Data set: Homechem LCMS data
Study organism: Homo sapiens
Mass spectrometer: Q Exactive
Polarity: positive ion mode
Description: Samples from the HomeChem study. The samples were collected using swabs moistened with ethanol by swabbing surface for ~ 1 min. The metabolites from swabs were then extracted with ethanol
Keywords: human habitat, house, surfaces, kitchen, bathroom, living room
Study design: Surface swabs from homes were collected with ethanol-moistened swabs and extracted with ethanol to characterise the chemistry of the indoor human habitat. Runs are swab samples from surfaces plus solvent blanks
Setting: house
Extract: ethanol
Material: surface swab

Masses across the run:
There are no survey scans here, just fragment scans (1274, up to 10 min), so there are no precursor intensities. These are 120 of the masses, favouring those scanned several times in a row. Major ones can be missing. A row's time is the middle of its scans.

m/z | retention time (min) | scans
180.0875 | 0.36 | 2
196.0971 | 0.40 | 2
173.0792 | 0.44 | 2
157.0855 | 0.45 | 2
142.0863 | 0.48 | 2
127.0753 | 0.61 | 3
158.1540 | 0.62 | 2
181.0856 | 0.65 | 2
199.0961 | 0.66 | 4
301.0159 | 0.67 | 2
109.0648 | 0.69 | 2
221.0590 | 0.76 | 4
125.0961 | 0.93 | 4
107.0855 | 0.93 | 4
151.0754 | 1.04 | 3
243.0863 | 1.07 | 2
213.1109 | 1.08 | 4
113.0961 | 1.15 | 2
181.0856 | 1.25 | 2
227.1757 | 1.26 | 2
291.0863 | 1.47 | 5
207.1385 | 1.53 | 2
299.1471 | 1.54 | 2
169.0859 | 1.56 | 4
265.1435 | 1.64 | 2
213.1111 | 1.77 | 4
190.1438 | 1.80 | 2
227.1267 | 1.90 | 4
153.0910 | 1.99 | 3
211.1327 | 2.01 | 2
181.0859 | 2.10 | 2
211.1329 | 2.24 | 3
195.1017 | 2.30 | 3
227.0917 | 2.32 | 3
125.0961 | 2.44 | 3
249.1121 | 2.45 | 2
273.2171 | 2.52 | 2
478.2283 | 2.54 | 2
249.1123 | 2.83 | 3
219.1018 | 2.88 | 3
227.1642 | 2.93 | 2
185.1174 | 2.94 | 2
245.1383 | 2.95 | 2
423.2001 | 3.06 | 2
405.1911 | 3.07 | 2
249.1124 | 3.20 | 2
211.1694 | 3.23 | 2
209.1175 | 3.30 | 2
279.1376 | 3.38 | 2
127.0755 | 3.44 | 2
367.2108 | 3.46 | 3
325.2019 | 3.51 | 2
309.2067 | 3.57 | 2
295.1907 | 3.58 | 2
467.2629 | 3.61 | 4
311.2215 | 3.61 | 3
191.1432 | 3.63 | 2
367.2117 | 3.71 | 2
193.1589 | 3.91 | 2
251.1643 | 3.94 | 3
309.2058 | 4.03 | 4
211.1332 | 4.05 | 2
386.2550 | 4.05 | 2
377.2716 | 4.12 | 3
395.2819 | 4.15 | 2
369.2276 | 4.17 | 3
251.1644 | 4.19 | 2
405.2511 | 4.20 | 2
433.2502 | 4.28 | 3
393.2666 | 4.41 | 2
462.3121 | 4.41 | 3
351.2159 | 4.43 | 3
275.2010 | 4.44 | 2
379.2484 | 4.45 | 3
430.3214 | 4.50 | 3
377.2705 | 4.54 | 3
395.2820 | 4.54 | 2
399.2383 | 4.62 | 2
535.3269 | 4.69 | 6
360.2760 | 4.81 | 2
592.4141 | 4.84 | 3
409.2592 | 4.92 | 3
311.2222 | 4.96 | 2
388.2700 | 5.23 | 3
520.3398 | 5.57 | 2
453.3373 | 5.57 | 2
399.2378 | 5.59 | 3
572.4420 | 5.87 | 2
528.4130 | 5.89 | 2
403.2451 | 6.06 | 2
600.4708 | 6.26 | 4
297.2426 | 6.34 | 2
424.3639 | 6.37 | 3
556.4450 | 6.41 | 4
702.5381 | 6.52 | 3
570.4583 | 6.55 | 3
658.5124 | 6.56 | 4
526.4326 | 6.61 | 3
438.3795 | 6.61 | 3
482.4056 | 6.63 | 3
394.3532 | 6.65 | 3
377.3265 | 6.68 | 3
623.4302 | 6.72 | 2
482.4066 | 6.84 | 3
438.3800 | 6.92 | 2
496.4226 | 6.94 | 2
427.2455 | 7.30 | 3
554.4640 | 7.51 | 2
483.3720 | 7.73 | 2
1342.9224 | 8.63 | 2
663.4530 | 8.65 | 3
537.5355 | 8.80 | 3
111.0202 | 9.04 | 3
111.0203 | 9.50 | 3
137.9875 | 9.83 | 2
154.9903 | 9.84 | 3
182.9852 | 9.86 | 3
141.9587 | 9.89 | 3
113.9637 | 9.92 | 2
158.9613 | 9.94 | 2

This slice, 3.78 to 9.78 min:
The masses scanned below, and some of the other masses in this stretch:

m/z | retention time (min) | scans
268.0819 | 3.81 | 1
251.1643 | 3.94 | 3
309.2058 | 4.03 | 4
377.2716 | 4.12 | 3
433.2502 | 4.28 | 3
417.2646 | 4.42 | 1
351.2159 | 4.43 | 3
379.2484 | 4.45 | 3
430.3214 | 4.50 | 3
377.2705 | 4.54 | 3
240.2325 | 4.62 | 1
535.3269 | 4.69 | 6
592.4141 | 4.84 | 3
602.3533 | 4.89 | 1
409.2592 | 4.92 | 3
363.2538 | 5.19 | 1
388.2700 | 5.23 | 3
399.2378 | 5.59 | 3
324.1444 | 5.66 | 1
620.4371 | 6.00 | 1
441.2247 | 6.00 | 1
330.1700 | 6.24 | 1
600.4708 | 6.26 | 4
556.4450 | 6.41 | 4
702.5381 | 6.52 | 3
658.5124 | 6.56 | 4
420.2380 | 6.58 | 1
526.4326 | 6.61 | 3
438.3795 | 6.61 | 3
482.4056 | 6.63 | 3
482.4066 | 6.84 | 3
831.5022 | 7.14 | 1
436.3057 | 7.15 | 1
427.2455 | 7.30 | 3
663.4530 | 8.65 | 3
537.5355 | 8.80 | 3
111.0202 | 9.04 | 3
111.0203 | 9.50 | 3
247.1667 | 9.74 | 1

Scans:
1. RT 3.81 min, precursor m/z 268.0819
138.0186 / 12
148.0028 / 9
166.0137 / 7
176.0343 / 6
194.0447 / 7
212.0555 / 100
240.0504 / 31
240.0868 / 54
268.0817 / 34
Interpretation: The ion is C12H14NO6+.
Peak formulas, by exact mass: 268.0817 precursor; 240.0868 C11H14NO5+ (loss of CO); 240.0504 C10H10NO6+ (loss of C2H4); 212.0555 C9H10NO5+ (loss of C3H4O); 194.0447 C9H8NO4+ (loss of C3H6O2); 176.0343 C9H6NO3+ (loss of C3H8O3); 166.0137 C7H4NO4+; 138.0186 C6H4NO3+

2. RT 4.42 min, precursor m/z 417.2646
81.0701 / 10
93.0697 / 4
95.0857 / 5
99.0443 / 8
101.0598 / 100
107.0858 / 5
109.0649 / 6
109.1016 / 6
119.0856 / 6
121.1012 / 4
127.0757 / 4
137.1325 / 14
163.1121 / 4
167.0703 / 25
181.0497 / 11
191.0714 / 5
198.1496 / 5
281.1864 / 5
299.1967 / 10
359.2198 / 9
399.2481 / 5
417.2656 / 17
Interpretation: The ion is C25H37O5+.
Peak formulas, by exact mass: 417.2656 precursor; 181.0497 C9H9O4+; 167.0703 C9H11O3+; 163.1121 C11H15O+; 137.1325 C10H17+; 127.0757 C7H11O2+; 121.1012 C9H13+; 119.0856 C9H11+; 109.1016 C8H13+; 109.0649 C7H9O+; 107.0858 C8H11+; 101.0598 C5H9O2+; 99.0443 C5H7O2+; 95.0857 C7H11+; 93.0697 C7H9+; 81.0701 C6H9+

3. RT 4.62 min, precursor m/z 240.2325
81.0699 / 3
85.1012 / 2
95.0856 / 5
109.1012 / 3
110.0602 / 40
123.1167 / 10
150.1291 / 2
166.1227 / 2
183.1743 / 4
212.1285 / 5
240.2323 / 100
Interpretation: Ion formula probably C15H30NO+.

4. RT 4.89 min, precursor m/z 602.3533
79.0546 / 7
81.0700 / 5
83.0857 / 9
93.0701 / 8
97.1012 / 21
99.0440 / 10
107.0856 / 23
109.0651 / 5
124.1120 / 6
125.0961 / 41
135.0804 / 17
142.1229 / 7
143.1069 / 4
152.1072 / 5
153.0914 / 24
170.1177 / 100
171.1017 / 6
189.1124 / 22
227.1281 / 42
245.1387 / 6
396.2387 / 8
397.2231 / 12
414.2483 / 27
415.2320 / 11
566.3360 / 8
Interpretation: Ion formula probably C30H52NO11+.
Peak formulas, by exact mass: 415.2320 C21H35O8+; 414.2483 C21H36NO7+; 397.2231 C21H33O7+; 396.2387 C21H34NO6+; 245.1387 C12H21O5+; 227.1281 C12H19O4+; 189.1124 C9H17O4+; 171.1017 C9H15O3+; 170.1177 C9H16NO2+; 153.0914 C9H13O2+; 152.1072 C9H14NO+; 143.1069 C8H15O2+; 142.1229 C8H16NO+; 135.0804 C9H11O+; 125.0961 C8H13O+; 124.1120 C8H14N+; 109.0651 C7H9O+; 107.0856 C8H11+; 99.0440 C5H7O2+; 97.1012 C7H13+; 93.0701 C7H9+; 83.0857 C6H11+; 81.0700 C6H9+; 79.0546 C6H7+

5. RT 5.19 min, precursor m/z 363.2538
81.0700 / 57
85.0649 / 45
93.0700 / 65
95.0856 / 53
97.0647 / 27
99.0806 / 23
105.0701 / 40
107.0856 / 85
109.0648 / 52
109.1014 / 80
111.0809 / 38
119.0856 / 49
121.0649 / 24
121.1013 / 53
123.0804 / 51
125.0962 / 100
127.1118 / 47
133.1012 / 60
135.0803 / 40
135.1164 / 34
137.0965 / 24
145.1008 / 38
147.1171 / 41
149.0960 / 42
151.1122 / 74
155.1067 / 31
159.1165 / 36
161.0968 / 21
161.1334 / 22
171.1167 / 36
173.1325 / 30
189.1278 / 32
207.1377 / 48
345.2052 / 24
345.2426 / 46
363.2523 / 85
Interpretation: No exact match. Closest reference: FA 18:3;O2 ([M+H-H2O]+ 293.2111), shifted by +70.0419 (+C4H6O). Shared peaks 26, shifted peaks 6. That gives C22H35O4+. Treat the relationship as a lead only.
Peak formulas, by exact mass: 363.2523 precursor; 345.2426 C22H33O3+ (loss of H2O); 207.1377 C13H19O2+; 189.1278 C13H17O+; 161.0968 C11H13O+; 159.1165 C12H15+; 155.1067 C9H15O2+; 151.1122 C10H15O+; 149.0960 C10H13O+; 147.1171 C11H15+; 145.1008 C11H13+; 137.0965 C9H13O+; 135.1164 C10H15+; 135.0803 C9H11O+; 133.1012 C10H13+; 125.0962 C8H13O+; 123.0804 C8H11O+; 121.1013 C9H13+; 121.0649 C8H9O+; 119.0856 C9H11+; 111.0809 C7H11O+; 109.1014 C8H13+; 109.0648 C7H9O+; 107.0856 C8H11+; 105.0701 C8H9+; 97.0647 C6H9O+; 95.0856 C7H11+; 93.0700 C7H9+; 85.0649 C5H9O+; 81.0700 C6H9+

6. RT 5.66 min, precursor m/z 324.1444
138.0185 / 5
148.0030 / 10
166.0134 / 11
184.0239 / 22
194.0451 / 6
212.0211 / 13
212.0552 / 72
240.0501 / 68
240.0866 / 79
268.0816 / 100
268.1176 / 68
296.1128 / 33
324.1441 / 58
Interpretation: Ion formula probably C16H22NO6+.
Peak formulas, by exact mass: 324.1441 precursor; 296.1128 C14H18NO6+ (loss of C2H4); 268.1176 C13H18NO5+ (loss of C3H4O); 268.0816 C12H14NO6+ (loss of C4H8); 240.0866 C11H14NO5+ (loss of C5H8O); 240.0501 C10H10NO6+ (loss of C6H12); 212.0552 C9H10NO5+; 194.0451 C9H8NO4+; 184.0239 C7H6NO5+; 166.0134 C7H4NO4+; 138.0185 C6H4NO3+

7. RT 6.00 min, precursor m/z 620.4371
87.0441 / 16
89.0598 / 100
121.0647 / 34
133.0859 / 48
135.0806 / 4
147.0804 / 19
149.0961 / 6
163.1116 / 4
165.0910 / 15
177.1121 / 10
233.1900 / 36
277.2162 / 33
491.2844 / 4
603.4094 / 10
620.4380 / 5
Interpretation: Tentatively Igepal CA, CC(C)(C)CC(C)(C)c1ccc(OCCOCCOCCOCCOCCOCCOCCOCCOCCO)cc1 (C32H58O10, [M+NH4]+). Likely class: Benzene and substituted derivatives.
Structure candidates for C32H58O10 [M+NH4]+, most likely first: Igepal CA, CC(C)(C)CC(C)(C)c1ccc(OCCOCCOCCOCCOCCOCCOCCOCCOCCO)cc1 (54%); CCCCCCCCc1ccc(OCCOCCOCCOCCOCCOCCOCCOCCOCCO)cc1 (13%); none of these (33%)
Peak formulas, by exact mass: 620.4380 precursor; 603.4094 C32H59O10+ (loss of NH3); 491.2844 C24H43O10+; 277.2162 C18H29O2+; 233.1900 C16H25O+; 177.1121 C8H17O4+; 165.0910 C10H13O2+; 163.1116 C11H15O+; 149.0961 C10H13O+; 147.0804 C10H11O+; 135.0806 C9H11O+; 133.0859 C6H13O3+; 121.0647 C8H9O+; 89.0598 C4H9O2+; 87.0441 C4H7O2+

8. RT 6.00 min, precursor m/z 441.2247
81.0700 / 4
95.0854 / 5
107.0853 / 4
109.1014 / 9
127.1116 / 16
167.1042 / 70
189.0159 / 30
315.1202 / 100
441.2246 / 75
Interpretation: Ion C24H34NaO6+, likely [M+Na]+ of C24H34O6; structure open.
Structure candidates for C24H34O6 [M+Na]+, most likely first: bis(2-ethyl-5-oxohexyl) benzene-1,2-dicarboxylate, CCC(CCC(C)=O)COC(=O)c1ccccc1C(=O)OCC(CC)CCC(C)=O (46%); dioctanoyl benzene-1,2-dicarboxylate, CCCCCCCC(=O)OC(=O)c1ccccc1C(=O)OC(=O)CCCCCCC (5%); bis(2-ethylhexanoyl) benzene-1,2-dicarboxylate, CCCCC(CC)C(=O)OC(=O)c1ccccc1C(=O)OC(=O)C(CC)CCCC (4%); none of these (45%)
Peak formulas, by exact mass: 441.2246 precursor; 315.1202 C16H20NaO5+; 189.0159 C8H6NaO4+; 167.1042 C8H16NaO2+; 127.1116 C8H15O+; 109.1014 C8H13+; 107.0853 C8H11+; 95.0854 C7H11+; 81.0700 C6H9+

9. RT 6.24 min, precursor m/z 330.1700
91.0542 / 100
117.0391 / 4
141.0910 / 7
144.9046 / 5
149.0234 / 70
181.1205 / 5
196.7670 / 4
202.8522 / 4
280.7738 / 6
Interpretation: The ion is C19H24NO4+. Likely class: Benzene and substituted derivatives.
Peak formulas, by exact mass: 149.0234 C8H5O3+; 141.0910 C8H13O2+; 91.0542 C7H7+

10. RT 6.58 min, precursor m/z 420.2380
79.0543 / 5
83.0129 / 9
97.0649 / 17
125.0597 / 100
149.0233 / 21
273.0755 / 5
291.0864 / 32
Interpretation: Ion formula probably C23H34NO6+. Likely class: Benzene and substituted derivatives.
Peak formulas, by exact mass: 291.0864 C15H15O6+; 149.0233 C8H5O3+; 125.0597 C7H9O2+; 97.0649 C6H9O+; 83.0129 C4H3O2+; 79.0543 C6H7+

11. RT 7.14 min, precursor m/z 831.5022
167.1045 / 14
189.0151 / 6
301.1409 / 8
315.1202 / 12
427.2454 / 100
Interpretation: The ion is C48H72NaO10+. Likely class: Benzene and substituted derivatives.
Peak formulas, by exact mass: 427.2454 C24H36NaO5+; 315.1202 C16H20NaO5+; 301.1409 C16H22NaO4+; 189.0151 C8H6NaO4+; 167.1045 C8H16NaO2+

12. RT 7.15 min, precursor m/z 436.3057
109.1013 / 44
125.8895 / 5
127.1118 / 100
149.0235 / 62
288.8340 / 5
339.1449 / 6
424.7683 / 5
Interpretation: Ion C25H42NO5+, likely [M+NH4]+ of C25H38O5; structure open.
Peak formulas, by exact mass: 149.0235 C8H5O3+; 127.1118 C8H15O+; 109.1013 C8H13+

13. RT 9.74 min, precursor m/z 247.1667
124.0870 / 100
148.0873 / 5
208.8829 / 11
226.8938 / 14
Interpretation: The ion is C12H19N6+. Another ion of the same compound would help confirm this.
Peak formulas, by exact mass: 148.0873 C8H10N3+ (loss of C4H9N3); 124.0870 C6H10N3+

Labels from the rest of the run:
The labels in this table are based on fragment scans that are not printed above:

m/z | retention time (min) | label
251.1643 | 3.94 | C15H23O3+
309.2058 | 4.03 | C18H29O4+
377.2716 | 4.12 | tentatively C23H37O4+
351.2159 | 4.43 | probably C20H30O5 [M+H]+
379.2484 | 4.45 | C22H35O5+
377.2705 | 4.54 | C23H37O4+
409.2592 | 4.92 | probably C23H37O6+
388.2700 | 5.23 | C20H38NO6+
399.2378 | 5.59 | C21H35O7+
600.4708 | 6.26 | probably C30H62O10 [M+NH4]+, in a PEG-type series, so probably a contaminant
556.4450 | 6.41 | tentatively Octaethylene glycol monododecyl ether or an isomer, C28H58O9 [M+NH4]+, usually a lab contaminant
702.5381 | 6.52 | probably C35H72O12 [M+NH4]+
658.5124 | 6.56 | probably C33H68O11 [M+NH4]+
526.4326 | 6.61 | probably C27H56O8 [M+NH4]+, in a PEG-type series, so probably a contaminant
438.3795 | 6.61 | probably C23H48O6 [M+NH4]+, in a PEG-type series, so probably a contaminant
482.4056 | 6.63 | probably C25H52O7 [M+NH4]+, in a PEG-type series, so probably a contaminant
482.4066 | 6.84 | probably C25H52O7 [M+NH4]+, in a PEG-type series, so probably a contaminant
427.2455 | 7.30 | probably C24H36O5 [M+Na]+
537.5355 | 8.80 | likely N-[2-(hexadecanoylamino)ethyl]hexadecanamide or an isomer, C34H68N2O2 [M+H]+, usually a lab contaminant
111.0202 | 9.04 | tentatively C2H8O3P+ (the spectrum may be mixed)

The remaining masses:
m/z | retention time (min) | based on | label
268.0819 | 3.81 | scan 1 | C12H14NO6+
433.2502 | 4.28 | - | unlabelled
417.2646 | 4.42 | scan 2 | C25H37O5+
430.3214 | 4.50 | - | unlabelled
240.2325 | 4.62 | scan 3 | tentatively C15H30NO+
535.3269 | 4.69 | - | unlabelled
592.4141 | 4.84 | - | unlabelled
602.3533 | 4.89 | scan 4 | tentatively C30H52NO11+
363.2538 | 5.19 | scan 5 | C22H35O4+
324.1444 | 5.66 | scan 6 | tentatively C16H22NO6+
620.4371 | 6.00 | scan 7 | tentatively Igepal CA, C32H58O10 [M+NH4]+, usually a lab contaminant
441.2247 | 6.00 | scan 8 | probably C24H34O6 [M+Na]+
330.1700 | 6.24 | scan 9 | C19H24NO4+
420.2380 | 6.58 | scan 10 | tentatively C23H34NO6+
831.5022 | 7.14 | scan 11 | C48H72NaO10+
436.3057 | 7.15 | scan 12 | probably C25H38O5 [M+NH4]+
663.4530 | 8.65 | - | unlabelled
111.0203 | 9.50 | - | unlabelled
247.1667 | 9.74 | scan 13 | probably C12H19N6+